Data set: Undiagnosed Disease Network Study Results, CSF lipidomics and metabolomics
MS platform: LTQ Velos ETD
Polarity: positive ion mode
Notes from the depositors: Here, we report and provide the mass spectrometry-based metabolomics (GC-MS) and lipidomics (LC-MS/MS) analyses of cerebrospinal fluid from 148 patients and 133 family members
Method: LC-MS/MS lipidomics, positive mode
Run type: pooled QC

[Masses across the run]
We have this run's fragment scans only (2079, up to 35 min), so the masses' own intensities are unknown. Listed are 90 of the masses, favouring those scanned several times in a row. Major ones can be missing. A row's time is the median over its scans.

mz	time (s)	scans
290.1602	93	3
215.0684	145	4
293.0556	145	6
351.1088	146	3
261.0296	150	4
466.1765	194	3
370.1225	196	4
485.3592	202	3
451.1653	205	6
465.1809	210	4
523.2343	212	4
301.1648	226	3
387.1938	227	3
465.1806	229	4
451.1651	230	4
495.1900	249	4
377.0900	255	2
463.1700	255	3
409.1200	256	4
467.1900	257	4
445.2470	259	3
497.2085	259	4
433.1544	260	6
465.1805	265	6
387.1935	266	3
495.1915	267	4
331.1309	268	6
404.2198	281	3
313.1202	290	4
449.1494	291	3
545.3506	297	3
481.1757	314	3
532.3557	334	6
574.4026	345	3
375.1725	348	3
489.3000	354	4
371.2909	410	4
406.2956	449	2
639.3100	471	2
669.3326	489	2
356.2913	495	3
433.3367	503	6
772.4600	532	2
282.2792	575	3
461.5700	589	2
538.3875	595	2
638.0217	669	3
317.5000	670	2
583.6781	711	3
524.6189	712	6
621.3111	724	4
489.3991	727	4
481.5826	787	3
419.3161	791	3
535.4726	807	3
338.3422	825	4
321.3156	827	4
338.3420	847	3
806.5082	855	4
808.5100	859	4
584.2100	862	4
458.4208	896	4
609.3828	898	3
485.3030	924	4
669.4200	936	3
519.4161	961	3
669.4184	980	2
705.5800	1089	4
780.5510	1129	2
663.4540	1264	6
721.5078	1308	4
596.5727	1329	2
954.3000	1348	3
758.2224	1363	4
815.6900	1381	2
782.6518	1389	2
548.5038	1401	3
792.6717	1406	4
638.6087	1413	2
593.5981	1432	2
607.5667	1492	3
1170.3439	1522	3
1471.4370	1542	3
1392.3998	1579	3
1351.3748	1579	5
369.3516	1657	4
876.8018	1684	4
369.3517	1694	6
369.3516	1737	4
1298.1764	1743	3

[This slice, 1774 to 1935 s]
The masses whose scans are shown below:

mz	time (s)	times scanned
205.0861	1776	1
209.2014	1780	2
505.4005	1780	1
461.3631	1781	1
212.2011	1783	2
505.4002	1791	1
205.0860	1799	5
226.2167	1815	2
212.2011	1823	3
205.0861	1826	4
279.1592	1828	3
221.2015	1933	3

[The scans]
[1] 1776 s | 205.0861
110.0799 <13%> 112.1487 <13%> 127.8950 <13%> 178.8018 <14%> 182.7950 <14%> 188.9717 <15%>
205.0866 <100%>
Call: Composition C12H13O3+; not identified further. A better scan would help confirm this.

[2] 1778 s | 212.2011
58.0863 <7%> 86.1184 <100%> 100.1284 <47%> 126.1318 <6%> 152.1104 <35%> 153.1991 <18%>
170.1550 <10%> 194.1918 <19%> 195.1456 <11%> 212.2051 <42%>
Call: Ion formula probably C13H26NO+. A better scan would help confirm this. Much of the strong signal is not assigned to this ion.

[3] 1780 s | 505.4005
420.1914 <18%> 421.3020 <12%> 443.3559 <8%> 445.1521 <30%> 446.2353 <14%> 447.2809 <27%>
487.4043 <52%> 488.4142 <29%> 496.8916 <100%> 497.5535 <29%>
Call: Ion formula probably C30H53N2O4+. A better scan would help confirm this. Much of the strong signal is not assigned to this ion.

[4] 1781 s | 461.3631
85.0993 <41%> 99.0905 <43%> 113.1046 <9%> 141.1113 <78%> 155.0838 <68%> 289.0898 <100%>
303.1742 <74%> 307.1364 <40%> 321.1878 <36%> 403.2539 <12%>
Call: Ion formula probably C29H49O4+. This ion alone may not settle the call. Much of the strong signal is not assigned to this ion.

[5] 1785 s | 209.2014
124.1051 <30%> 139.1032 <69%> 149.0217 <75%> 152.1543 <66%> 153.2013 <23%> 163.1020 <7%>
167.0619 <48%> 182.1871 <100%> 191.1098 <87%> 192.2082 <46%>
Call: Composition C13H25N2+; not identified further. A better scan would help confirm this. Much of the strong signal is not assigned to this ion.

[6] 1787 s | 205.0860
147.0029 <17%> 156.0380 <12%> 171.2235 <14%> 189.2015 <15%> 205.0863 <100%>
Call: Ion formula probably C12H13O3+.

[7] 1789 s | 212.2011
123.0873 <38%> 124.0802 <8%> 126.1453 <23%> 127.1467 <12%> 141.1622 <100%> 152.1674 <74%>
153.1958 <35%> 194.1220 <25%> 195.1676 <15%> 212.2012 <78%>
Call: Ion formula probably C13H26NO+. Much of the strong signal is not assigned to this ion.

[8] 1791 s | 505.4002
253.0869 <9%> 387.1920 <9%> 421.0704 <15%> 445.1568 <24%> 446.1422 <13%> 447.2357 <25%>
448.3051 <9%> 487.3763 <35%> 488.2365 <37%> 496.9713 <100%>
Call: Ion formula probably C30H53N2O4+. A better scan would help confirm this.

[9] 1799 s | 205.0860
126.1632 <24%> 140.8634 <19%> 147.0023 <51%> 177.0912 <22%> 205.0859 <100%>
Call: Ion formula probably C12H13O3+. A better scan would help confirm this.

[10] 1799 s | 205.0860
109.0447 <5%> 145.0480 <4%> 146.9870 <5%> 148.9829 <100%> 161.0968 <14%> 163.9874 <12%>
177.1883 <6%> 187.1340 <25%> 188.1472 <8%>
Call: Ion formula probably C12H13O3+. A better scan would help confirm this. Much of the strong signal is not assigned to this ion.

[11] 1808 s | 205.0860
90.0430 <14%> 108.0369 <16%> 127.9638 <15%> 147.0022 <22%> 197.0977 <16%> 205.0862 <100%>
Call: Ion formula probably C12H13O3+. A better scan would help confirm this.

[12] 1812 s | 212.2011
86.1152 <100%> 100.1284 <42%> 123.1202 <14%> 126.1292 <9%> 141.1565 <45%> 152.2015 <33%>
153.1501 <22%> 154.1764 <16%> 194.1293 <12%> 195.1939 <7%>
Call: Ion formula probably C13H26NO+. Much of the strong signal is not assigned to this ion.

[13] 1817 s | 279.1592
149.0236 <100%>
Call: Likely formula C16H22O4 ([M+H]+, ion C16H23O4+). Class: Benzene and substituted derivatives. A better scan would help confirm this.
Peaks:
  149.0236 = C8H5O3+
Possible structures for C16H22O4 [M+H]+ (probability):
  Dibutyl phthalate, CCCCOC(=O)c1ccccc1C(=O)OCCCC (27%)
  Octyl hydrogen phthalate, CCCCCCCCOC(=O)c1ccccc1C(=O)O (5%)
  Diisobutyl phthalate, CC(C)COC(=O)c1ccccc1C(=O)OCC(C)C (5%)
  none of these (63%)

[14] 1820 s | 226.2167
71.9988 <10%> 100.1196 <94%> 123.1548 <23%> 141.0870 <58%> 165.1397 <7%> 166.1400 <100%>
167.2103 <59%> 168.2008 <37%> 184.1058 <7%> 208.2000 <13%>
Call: Ion formula probably C14H28NO+. A better scan would help confirm this. Much of the strong signal is not assigned to this ion.

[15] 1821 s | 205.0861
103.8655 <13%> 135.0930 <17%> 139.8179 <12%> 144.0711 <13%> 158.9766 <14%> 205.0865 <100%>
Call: Ion formula probably C12H13O3+.

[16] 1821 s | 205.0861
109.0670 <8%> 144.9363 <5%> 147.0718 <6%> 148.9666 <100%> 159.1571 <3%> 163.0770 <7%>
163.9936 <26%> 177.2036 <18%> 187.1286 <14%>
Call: Ion formula probably C12H13O3+. A better scan would help confirm this. Much of the strong signal is not assigned to this ion.

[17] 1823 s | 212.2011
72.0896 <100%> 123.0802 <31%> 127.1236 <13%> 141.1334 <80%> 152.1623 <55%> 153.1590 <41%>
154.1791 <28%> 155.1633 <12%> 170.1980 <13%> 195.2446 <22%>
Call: Ion formula probably C13H26NO+. Much of the strong signal is not assigned to this ion.

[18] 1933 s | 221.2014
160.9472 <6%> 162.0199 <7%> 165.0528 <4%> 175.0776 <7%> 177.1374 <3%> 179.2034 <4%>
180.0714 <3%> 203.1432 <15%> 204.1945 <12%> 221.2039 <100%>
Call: Formula: undetermined. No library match.

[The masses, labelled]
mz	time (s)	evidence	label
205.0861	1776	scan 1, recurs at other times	probably C12H13O3+ (perhaps background, or a peak's tail)
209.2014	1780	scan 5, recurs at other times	probably C13H25N2+ (the spectrum may be mixed) (perhaps background, or a peak's tail)
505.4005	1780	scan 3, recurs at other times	tentatively C30H53N2O4+ (the spectrum may be mixed) (perhaps background, or a peak's tail)
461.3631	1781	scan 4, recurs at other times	tentatively C29H49O4+ (the spectrum may be mixed) (perhaps background, or a peak's tail)
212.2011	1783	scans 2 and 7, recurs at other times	tentatively C13H26NO+ (the spectrum may be mixed) (perhaps background, or a peak's tail)
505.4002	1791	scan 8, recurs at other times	tentatively C30H53N2O4+ (perhaps background, or a peak's tail)
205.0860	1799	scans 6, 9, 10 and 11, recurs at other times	tentatively C12H13O3+ (perhaps background, or a peak's tail)
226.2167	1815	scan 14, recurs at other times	tentatively C14H28NO+ (the spectrum may be mixed) (perhaps background, or a peak's tail)
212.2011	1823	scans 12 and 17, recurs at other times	tentatively C13H26NO+ (the spectrum may be mixed) (perhaps background, or a peak's tail)
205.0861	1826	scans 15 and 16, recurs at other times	tentatively C12H13O3+ (perhaps background, or a peak's tail)
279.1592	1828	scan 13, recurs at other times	probably C16H22O4 [M+H]+ (perhaps background, or a peak's tail)
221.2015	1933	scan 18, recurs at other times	not assigned (perhaps background, or a peak's tail)